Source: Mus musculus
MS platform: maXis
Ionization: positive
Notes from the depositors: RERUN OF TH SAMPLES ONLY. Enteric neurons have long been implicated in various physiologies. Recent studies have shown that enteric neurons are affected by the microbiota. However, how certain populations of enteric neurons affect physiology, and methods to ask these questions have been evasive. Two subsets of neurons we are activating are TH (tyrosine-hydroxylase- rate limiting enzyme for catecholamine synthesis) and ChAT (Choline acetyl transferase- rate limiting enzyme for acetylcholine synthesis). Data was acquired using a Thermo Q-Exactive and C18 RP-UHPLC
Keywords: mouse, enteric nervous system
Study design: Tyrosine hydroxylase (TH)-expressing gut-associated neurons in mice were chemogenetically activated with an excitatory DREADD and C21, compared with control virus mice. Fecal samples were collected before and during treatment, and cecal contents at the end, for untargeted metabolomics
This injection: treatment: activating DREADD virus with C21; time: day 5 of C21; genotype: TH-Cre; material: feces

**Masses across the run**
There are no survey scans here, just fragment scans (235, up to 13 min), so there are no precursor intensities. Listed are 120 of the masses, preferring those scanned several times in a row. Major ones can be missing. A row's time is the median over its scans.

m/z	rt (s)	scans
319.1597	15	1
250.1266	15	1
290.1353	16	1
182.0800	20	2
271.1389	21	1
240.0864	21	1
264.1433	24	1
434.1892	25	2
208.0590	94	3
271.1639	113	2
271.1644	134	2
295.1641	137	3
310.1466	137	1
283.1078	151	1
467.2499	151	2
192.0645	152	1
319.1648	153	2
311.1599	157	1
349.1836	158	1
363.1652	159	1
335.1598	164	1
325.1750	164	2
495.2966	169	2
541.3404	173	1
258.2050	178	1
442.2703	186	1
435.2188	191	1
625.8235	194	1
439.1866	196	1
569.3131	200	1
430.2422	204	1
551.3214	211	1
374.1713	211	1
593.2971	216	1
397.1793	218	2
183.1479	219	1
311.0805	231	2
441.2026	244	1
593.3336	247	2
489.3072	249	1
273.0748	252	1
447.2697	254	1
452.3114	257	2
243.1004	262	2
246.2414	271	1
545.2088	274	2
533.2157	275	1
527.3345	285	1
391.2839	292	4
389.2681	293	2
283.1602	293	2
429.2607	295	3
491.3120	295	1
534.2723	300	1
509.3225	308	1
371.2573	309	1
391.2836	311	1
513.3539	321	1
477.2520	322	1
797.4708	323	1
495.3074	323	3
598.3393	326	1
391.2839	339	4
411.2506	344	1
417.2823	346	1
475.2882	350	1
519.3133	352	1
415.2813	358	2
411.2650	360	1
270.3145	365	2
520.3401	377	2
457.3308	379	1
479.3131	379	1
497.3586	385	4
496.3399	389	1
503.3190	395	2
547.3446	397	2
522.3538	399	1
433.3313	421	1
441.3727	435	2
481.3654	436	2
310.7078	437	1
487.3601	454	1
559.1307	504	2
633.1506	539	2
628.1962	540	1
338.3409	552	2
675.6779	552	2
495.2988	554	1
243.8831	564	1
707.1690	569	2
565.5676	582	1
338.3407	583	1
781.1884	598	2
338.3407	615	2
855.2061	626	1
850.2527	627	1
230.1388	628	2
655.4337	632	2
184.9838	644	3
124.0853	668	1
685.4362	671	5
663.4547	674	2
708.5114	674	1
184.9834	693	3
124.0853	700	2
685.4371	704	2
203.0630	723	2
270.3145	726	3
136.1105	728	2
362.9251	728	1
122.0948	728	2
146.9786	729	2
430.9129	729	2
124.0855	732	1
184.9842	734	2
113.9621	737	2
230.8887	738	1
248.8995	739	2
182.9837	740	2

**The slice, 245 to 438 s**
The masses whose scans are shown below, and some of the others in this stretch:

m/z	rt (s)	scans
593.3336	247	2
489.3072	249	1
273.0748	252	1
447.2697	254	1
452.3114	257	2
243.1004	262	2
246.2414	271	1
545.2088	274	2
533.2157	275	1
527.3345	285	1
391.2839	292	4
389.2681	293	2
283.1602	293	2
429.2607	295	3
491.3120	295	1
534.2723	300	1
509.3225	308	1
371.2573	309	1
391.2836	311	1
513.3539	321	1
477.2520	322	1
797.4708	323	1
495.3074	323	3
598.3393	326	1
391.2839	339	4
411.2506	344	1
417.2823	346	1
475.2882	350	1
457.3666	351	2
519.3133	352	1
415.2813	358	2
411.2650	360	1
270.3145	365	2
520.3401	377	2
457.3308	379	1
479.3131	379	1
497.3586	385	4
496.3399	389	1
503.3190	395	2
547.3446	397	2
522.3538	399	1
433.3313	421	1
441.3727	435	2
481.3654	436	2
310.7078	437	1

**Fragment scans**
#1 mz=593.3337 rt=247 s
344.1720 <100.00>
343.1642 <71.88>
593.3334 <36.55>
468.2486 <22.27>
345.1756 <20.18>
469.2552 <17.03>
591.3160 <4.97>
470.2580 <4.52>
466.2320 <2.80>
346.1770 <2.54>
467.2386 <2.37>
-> Likely formula C33H44N4O6 ([M+H]+, ion C33H45N4O6+). (p = 0.88).
Annotated peaks:
m/z 344.1720 C22H22N3O+
m/z 468.2486 C31H34NO3+
m/z 469.2552 C28H37O6+
m/z 593.3334 precursor
Ranked candidates for C33H44N4O6 [M+H]+:
CCC1=C(C)C(=O)NC1CC1=NC(=Cc2[nH]c(CC3NC(=O)C(CC)C3C)c(C)c2CCC(=O)O)C(CCC(=O)O)=C1C (in silico): 0.12
CCC=C(C)C(Cc1[nH]c(C=C2N=C(CC3NC(=O)C(C)=C3CC)C(C)=C2CCC(=O)O)c(CCC(=O)O)c1C)NC=O: 0.04
none of these: 0.84

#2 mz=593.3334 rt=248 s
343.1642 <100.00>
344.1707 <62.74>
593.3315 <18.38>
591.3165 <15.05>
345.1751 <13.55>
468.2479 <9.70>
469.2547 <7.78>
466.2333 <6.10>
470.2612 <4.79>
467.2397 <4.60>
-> Likely formula C33H44N4O6 ([M+H]+, ion C33H45N4O6+). (p = 0.88).
Annotated peaks:
m/z 344.1707 C22H22N3O+
m/z 466.2333 C31H32NO3+
m/z 467.2397 C28H35O6+
m/z 469.2547 C28H37O6+
m/z 593.3315 precursor
Ranked candidates for C33H44N4O6 [M+H]+:
CCC1=C(C)C(=O)NC1CC1=NC(=Cc2[nH]c(CC3NC(=O)C(CC)C3C)c(C)c2CCC(=O)O)C(CCC(=O)O)=C1C (in silico): 0.12
CCC=C(C)C(Cc1[nH]c(C=C2N=C(CC3NC(=O)C(C)=C3CC)C(C)=C2CCC(=O)O)c(CCC(=O)O)c1C)NC=O: 0.04
none of these: 0.84

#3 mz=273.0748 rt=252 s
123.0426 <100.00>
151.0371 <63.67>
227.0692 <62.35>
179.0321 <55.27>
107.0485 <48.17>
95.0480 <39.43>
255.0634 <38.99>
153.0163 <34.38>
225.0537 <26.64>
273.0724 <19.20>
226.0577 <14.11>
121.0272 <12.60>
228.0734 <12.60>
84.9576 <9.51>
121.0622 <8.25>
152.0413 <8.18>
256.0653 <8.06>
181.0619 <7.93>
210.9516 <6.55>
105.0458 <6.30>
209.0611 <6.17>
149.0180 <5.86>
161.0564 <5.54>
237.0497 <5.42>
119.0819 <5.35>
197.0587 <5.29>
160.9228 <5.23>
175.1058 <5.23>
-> [M+H]+ of C15H12O5; best candidate, uncertain: BIDD:ER0071, O=C1c2c(O)cc(O)cc2OCC1c1ccc(O)cc1. (p = 0.51).
Annotated peaks:
m/z 95.0480 C6H7O+
m/z 107.0485 C7H7O+
m/z 121.0272 C7H5O2+
m/z 121.0622 C8H9O+
m/z 123.0426 C7H7O2+
m/z 151.0371 C8H7O3+
m/z 153.0163 C7H5O4+
m/z 179.0321 C9H7O4+ (C6H6O lost)
m/z 181.0619 C13H9O+ (C2H4O4 lost)
m/z 197.0587 C13H9O2+ (C2H4O3 lost)
m/z 225.0537 C14H9O3+ (CH4O2 lost)
m/z 227.0692 C14H11O3+ (CH2O2 lost)
m/z 255.0634 C15H11O4+ (H2O lost)
m/z 273.0724 precursor
Ranked candidates for C15H12O5 [M+H]+:
BIDD:ER0071, O=C1c2c(O)cc(O)cc2OCC1c1ccc(O)cc1: 0.51
6-Hydroxydihydrodaidzein, O=C1c2cc(O)c(O)cc2OCC1c1ccc(O)cc1: 0.18
8-Hydroxydihydrodaidzein, O=C1c2ccc(O)c(O)c2OCC1c1ccc(O)cc1: 0.05
7,8-dihydroxy-3-(4-hydroxyphenyl)-3,4-dihydrochromen-2-one, O=C1Oc2c(ccc(O)c2O)CC1c1ccc(O)cc1: 0.04
none of these: 0.22

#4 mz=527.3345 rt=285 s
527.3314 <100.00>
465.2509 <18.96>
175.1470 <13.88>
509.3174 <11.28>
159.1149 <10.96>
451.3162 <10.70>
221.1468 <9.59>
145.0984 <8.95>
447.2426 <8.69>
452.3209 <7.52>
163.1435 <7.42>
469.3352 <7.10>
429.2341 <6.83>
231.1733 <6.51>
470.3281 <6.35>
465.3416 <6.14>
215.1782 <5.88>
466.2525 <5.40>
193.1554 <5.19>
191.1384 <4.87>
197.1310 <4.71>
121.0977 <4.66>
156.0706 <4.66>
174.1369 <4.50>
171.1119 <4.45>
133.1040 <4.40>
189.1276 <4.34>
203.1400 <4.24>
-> Precursor loses H2O to 509.3174. Fragments with one fitting formula: 159.1149 C12H15+. Formula: undetermined. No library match.

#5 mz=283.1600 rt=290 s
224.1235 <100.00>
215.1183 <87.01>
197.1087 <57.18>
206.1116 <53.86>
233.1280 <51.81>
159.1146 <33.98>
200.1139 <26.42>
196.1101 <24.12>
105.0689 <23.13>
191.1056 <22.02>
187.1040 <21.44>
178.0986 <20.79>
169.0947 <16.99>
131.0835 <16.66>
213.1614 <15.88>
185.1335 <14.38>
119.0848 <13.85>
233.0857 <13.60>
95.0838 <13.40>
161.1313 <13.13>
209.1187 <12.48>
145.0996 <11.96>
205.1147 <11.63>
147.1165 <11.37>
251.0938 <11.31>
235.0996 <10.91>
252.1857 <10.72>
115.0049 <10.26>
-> Formula: undetermined. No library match.

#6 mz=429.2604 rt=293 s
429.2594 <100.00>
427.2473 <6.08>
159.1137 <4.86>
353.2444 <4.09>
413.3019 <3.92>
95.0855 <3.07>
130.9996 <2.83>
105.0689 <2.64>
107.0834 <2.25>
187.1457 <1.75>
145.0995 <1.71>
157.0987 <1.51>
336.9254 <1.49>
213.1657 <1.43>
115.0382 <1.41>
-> Ion formula probably C24H38NaO5+. This scan alone may not settle the call. (p = 0.84).
Annotated peaks:
m/z 95.0855 C7H11+
m/z 105.0689 C8H9+
m/z 107.0834 C8H11+
m/z 115.0382 C5H7O3+
m/z 145.0995 C11H13+
m/z 157.0987 C12H13+
m/z 187.1457 C14H19+
m/z 429.2594 precursor

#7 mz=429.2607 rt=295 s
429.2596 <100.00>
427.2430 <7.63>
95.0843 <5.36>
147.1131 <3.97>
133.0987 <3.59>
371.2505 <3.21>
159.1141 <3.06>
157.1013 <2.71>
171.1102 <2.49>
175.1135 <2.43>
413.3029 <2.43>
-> Ion formula probably C24H38NaO5+. (p = 0.61).
Annotated peaks:
m/z 95.0843 C7H11+
m/z 371.2505 C22H36NaO3+ (C2H2O2 lost)
m/z 429.2596 precursor

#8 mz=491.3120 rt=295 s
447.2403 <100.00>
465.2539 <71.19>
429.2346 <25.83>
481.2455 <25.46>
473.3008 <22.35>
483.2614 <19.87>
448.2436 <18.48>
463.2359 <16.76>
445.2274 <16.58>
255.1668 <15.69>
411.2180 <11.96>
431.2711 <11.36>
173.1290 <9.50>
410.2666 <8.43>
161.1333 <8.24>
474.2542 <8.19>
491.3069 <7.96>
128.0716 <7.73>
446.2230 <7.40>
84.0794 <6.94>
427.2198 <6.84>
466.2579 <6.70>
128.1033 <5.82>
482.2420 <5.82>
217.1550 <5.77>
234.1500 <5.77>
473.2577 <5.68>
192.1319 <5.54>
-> Precursor loses H2O to 473.3008. Fragments with one fitting formula: 84.0794 C5H10N+. Formula: undetermined. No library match.

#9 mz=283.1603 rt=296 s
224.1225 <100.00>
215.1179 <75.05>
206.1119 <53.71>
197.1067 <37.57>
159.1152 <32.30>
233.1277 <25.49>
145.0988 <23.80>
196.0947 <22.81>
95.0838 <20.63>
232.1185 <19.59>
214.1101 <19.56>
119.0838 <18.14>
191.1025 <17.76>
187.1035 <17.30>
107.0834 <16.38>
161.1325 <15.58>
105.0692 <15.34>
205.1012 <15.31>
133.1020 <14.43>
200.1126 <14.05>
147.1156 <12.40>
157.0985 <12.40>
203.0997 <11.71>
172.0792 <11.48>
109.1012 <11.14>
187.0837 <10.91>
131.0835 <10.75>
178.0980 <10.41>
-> Formula: undetermined. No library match.

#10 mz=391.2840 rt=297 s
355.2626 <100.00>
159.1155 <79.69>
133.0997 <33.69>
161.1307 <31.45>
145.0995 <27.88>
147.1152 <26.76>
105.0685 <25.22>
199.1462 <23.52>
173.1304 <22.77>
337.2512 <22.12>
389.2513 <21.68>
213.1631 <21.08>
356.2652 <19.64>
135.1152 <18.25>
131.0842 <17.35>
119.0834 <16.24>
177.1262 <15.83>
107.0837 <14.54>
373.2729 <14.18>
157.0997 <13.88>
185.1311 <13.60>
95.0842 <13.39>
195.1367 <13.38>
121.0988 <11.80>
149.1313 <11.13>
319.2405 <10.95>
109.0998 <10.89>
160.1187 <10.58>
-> Likely formula C24H38O4 ([M+H]+, ion C24H39O4+). (p = 0.81). Likely class: Steroids and steroid derivatives.
Annotated peaks:
m/z 95.0842 C7H11+
m/z 105.0685 C8H9+
m/z 107.0837 C8H11+
m/z 109.0998 C8H13+
m/z 119.0834 C9H11+
m/z 121.0988 C9H13+
m/z 131.0842 C10H11+
m/z 133.0997 C10H13+
m/z 135.1152 C10H15+
m/z 145.0995 C11H13+
m/z 147.1152 C11H15+
m/z 149.1313 C11H17+
m/z 157.0997 C12H13+
m/z 159.1155 C12H15+
m/z 161.1307 C12H17+
m/z 173.1304 C13H17+
m/z 177.1262 C12H17O+
m/z 185.1311 C14H17+
m/z 195.1367 C12H19O2+
m/z 199.1462 C15H19+
m/z 213.1631 C16H21+
m/z 319.2405 C24H31+
m/z 337.2512 C24H33O+ (3 H2O lost)
m/z 373.2729 C24H37O3+ (H2O lost)
Ranked candidates:
CC(CCC(=O)O)C1CCC2C3CC(=O)C4CC(O)CCC4(C)C3CCC12C as [M+H]+: 0.16
3beta,7beta-Dihydroxychol-5-en-24-oic Acid, CC(CCC(=O)O)C1CCC2C3C(O)C=C4CC(O)CCC4(C)C3CCC12C as [M+H]+: 0.06
Muricholic acid, CC(CCC(=O)O)C1CCC2C3C(O)C(O)C4CC(O)CCC4(C)C3CCC12C as [M+H-H2O]+: 0.04
12alpha-hydroxy-3-oxo-5beta-cholan-24-oate, CC(CCC(=O)O)C1CCC2C3CCC4CC(=O)CCC4(C)C3CC(O)C12C as [M+H]+: 0.04
none of these: 0.70

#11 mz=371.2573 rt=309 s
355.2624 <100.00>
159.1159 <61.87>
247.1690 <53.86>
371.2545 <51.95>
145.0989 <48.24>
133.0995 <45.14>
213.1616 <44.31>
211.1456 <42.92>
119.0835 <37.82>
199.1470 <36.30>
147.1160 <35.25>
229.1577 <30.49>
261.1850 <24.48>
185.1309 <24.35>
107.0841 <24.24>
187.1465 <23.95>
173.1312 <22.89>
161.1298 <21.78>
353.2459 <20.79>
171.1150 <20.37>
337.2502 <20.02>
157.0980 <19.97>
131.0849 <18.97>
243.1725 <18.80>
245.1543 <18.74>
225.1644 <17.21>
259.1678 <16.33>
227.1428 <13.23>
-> The ion is C24H35O3+. (p = 1.00). Likely class: Steroids and steroid derivatives.
Annotated peaks:
m/z 107.0841 C8H11+
m/z 119.0835 C9H11+
m/z 131.0849 C10H11+
m/z 133.0995 C10H13+
m/z 145.0989 C11H13+
m/z 147.1160 C11H15+
m/z 159.1159 C12H15+
m/z 161.1298 C12H17+
m/z 171.1150 C13H15+
m/z 173.1312 C13H17+
m/z 185.1309 C14H17+
m/z 187.1465 C14H19+
m/z 199.1470 C15H19+
m/z 211.1456 C16H19+
m/z 213.1616 C16H21+
m/z 229.1577 C16H21O+
m/z 243.1725 C17H23O+
m/z 259.1678 C17H23O2+
m/z 353.2459 C24H33O2+ (H2O lost)
m/z 371.2545 precursor

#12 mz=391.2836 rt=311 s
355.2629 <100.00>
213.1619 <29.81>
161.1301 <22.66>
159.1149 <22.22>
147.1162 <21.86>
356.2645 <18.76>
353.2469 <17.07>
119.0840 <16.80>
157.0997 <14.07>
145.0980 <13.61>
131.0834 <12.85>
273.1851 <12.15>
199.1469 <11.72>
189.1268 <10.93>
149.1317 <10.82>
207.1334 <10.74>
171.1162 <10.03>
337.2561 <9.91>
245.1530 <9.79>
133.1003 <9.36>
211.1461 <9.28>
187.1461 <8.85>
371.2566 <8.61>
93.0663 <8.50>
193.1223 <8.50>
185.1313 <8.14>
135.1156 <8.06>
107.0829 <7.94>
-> Likely formula C24H38O4 ([M+H]+, ion C24H39O4+). (p = 0.77). Likely class: Steroids and steroid derivatives.
Annotated peaks:
m/z 119.0840 C9H11+
m/z 131.0834 C10H11+
m/z 133.1003 C10H13+
m/z 135.1156 C10H15+
m/z 147.1162 C11H15+
m/z 149.1317 C11H17+
m/z 157.0997 C12H13+
m/z 159.1149 C12H15+
m/z 161.1301 C12H17+
m/z 171.1162 C13H15+
m/z 185.1313 C14H17+
m/z 187.1461 C14H19+
m/z 189.1268 C13H17O+
m/z 199.1469 C15H19+
m/z 211.1461 C16H19+
m/z 213.1619 C16H21+
m/z 245.1530 C16H21O2+
Ranked candidates:
CC(CCC(=O)O)C1CCC2C3CC(=O)C4CC(O)CCC4(C)C3CCC12C as [M+H]+: 0.16
3beta,7beta-Dihydroxychol-5-en-24-oic Acid, CC(CCC(=O)O)C1CCC2C3C(O)C=C4CC(O)CCC4(C)C3CCC12C as [M+H]+: 0.06
Muricholic acid, CC(CCC(=O)O)C1CCC2C3C(O)C(O)C4CC(O)CCC4(C)C3CCC12C as [M+H-H2O]+: 0.04
12alpha-hydroxy-3-oxo-5beta-cholan-24-oate, CC(CCC(=O)O)C1CCC2C3CCC4CC(=O)CCC4(C)C3CC(O)C12C as [M+H]+: 0.04
none of these: 0.70

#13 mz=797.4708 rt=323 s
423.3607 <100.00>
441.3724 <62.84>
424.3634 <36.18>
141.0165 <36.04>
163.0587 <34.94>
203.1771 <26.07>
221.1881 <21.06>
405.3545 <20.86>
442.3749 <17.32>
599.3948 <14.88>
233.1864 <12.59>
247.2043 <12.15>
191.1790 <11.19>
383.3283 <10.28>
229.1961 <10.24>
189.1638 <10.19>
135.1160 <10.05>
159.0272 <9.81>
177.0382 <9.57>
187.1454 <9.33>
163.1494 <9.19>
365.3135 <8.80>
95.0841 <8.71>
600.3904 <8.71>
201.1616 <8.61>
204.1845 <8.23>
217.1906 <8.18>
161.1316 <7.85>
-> Tentatively Soyasaponin III, CC1(C)CC(O)C2(C)CCC3(C)C(=CCC4C5(C)CCC(OC6OC(C(=O)O)C(O)C(O)C6OC6OC(CO)C(O)C(O)C6O)C(C)(CO)C5CCC43C)C2C1 or a related isomer (C42H68O14, [M+H]+). (p = 0.67). Likely class: Prenol lipids.
Annotated peaks:
m/z 95.0841 C7H11+
m/z 135.1160 C10H15+
m/z 141.0165 C6H5O4+
m/z 159.0272 C6H7O5+
m/z 161.1316 C12H17+
m/z 163.0587 C6H11O5+
m/z 177.0382 C6H9O6+
m/z 187.1454 C14H19+
m/z 191.1790 C14H23+
m/z 201.1616 C15H21+
m/z 203.1771 C15H23+
m/z 221.1881 C15H25O+
m/z 233.1864 C16H25O+
m/z 247.2043 C17H27O+
m/z 365.3135 C27H41+
m/z 383.3283 C27H43O+
m/z 405.3545 C23H49O5+
m/z 423.3607 C30H47O+
m/z 599.3948 C29H59O12+

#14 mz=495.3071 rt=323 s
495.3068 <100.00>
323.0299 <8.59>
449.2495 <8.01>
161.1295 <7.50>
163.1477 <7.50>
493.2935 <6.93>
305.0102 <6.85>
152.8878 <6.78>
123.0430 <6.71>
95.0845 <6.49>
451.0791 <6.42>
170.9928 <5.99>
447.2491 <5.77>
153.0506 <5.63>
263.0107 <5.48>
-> Ion formula probably C29H44NaO5+. Another ion of the same compound would help confirm this.

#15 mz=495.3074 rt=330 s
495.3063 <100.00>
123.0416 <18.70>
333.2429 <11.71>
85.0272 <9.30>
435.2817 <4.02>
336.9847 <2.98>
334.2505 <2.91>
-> Likely formula C29H44O5 ([M+Na]+, ion C29H44NaO5+). Another ion of the same compound would help confirm this. (p = 0.76).
Annotated peaks:
m/z 85.0272 C4H5O2+
m/z 435.2817 C27H40NaO3+ (C2H4O2 lost)
m/z 495.3063 precursor

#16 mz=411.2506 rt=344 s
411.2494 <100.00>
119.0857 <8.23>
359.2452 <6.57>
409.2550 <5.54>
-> Ion formula probably C24H36NaO4+. This scan alone may not settle the call.

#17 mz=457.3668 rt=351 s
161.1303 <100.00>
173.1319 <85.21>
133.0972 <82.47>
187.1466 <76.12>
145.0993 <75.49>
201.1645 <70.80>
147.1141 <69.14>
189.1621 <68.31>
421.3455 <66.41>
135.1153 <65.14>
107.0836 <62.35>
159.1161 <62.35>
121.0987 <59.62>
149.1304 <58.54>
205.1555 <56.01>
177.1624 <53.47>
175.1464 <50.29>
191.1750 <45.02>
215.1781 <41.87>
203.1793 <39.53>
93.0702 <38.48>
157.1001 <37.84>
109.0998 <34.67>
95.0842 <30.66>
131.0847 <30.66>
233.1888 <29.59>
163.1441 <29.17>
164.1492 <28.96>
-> Likely formula C30H48O3 ([M+H]+, ion C30H49O3+). (p = 0.75).
Annotated peaks:
m/z 93.0702 C7H9+
m/z 95.0842 C7H11+
m/z 107.0836 C8H11+
m/z 109.0998 C8H13+
m/z 121.0987 C9H13+
m/z 131.0847 C10H11+
m/z 135.1153 C10H15+
m/z 145.0993 C11H13+
m/z 147.1141 C11H15+
m/z 149.1304 C11H17+
m/z 157.1001 C12H13+
m/z 159.1161 C12H15+
m/z 161.1303 C12H17+
m/z 173.1319 C13H17+
m/z 175.1464 C13H19+
m/z 177.1624 C13H21+
m/z 187.1466 C14H19+
m/z 189.1621 C14H21+
m/z 205.1555 C14H21O+
m/z 215.1781 C16H23+
m/z 233.1888 C16H25O+
m/z 421.3455 C30H45O+ (2 H2O lost)

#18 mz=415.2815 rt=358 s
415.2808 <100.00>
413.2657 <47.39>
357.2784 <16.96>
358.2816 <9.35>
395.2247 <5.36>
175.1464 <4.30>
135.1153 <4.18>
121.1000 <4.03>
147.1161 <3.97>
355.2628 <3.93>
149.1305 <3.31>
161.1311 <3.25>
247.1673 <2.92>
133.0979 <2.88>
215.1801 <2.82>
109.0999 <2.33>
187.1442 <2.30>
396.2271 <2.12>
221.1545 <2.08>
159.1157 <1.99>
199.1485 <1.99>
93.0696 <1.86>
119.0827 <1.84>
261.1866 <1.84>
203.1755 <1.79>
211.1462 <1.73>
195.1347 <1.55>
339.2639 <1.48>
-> The ion is C24H40NaO4+.

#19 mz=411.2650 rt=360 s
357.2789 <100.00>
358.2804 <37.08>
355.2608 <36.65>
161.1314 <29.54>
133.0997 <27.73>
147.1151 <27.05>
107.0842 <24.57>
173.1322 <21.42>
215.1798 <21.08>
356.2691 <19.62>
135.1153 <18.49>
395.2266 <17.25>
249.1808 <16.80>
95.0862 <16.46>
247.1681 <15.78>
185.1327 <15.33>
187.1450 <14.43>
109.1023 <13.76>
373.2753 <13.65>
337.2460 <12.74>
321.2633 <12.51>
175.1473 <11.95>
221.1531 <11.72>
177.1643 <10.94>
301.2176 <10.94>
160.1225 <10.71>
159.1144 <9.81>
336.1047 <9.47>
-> Fragments with one fitting formula: 161.1314 C12H17+, 147.1151 C11H15+, 135.1153 C10H15+, 133.0997 C10H13+, 107.0842 C8H11+. Formula: undetermined. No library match.

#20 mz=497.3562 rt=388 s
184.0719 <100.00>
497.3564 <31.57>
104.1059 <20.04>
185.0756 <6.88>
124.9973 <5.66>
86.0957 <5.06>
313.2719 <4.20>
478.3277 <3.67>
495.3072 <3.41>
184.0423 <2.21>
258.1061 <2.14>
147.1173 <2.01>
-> Fragments with one fitting formula: 104.1059 C5H14NO+, 86.0957 C5H12N+. Possible markers: 104.1059 (choline). Formula candidates: C27H49N2O6+, score 0.23. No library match.

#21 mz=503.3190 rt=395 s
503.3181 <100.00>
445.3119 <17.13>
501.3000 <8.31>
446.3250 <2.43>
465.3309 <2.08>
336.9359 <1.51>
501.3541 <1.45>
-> Likely formula C24H48O9 ([M+Na]+, ion C24H48NaO9+). This scan alone may not settle the call. (p = 0.73).
Ranked candidates for C24H48O9 [M+Na]+:
CCCCCCCCCCOCCOCCOCCOCCOCCOCCOCC(=O)O: 0.33
none of these: 0.67

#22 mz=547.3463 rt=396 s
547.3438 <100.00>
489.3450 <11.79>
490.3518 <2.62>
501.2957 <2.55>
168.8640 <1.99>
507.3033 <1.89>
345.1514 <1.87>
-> Ion formula probably C26H52NaO10+. This scan alone may not settle the call.

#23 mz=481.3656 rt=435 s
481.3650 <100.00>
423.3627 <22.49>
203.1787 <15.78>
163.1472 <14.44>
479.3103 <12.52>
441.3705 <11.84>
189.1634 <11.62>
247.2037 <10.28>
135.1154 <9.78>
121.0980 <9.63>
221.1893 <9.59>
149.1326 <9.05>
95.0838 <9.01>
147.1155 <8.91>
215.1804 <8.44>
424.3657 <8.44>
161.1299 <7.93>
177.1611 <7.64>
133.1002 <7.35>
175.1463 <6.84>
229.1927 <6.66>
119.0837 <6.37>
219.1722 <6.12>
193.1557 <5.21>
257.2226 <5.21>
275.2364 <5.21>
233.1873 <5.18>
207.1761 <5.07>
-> Fragments with one fitting formula: 163.1472 C12H19+, 147.1155 C11H15+, 135.1154 C10H15+, 133.1002 C10H13+. Formula: undetermined. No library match.

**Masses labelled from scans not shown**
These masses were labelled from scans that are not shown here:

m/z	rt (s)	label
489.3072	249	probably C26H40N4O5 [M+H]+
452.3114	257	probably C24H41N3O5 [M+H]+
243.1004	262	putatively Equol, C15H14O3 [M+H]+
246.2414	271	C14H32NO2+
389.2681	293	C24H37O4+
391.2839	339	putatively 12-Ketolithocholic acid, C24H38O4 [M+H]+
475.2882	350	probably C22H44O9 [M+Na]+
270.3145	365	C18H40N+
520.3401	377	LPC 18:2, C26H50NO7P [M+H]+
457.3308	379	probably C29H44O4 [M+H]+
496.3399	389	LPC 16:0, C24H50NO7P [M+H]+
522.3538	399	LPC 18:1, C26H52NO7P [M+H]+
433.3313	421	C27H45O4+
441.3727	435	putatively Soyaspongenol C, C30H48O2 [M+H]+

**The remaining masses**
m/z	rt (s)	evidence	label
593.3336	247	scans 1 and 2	probably C33H44N4O6 [M+H]+
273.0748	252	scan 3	tentatively BIDD:ER0071, C15H12O5 [M+H]+
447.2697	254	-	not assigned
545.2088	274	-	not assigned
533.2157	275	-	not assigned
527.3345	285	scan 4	not assigned
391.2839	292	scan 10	probably C24H38O4 [M+H]+
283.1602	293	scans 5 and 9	not assigned
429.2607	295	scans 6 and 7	tentatively C24H38NaO5+
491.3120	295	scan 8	not assigned
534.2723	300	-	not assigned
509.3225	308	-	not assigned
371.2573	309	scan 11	C24H35O3+
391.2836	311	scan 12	probably C24H38O4 [M+H]+
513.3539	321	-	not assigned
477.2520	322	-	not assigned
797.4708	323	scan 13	tentatively Soyasaponin III or an isomer, C42H68O14 [M+H]+
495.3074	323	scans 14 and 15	probably C29H44O5 [M+Na]+
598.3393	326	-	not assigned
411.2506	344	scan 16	tentatively C24H36NaO4+
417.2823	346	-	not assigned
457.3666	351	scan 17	probably C30H48O3 [M+H]+
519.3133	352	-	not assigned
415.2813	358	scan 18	probably C24H40NaO4+
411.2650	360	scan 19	not assigned
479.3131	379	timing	probably [M+Na]+ of the molecule that gives 457.3308 (C29H44O4)
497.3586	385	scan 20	not assigned
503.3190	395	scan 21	probably C24H48O9 [M+Na]+
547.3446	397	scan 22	tentatively C26H52NaO10+
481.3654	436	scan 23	not assigned
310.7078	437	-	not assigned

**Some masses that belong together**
- At 379 s, 2 masses probably come from one molecule, C29H44O4: 457.3308 [M+H]+ and 479.3131 [M+Na]+.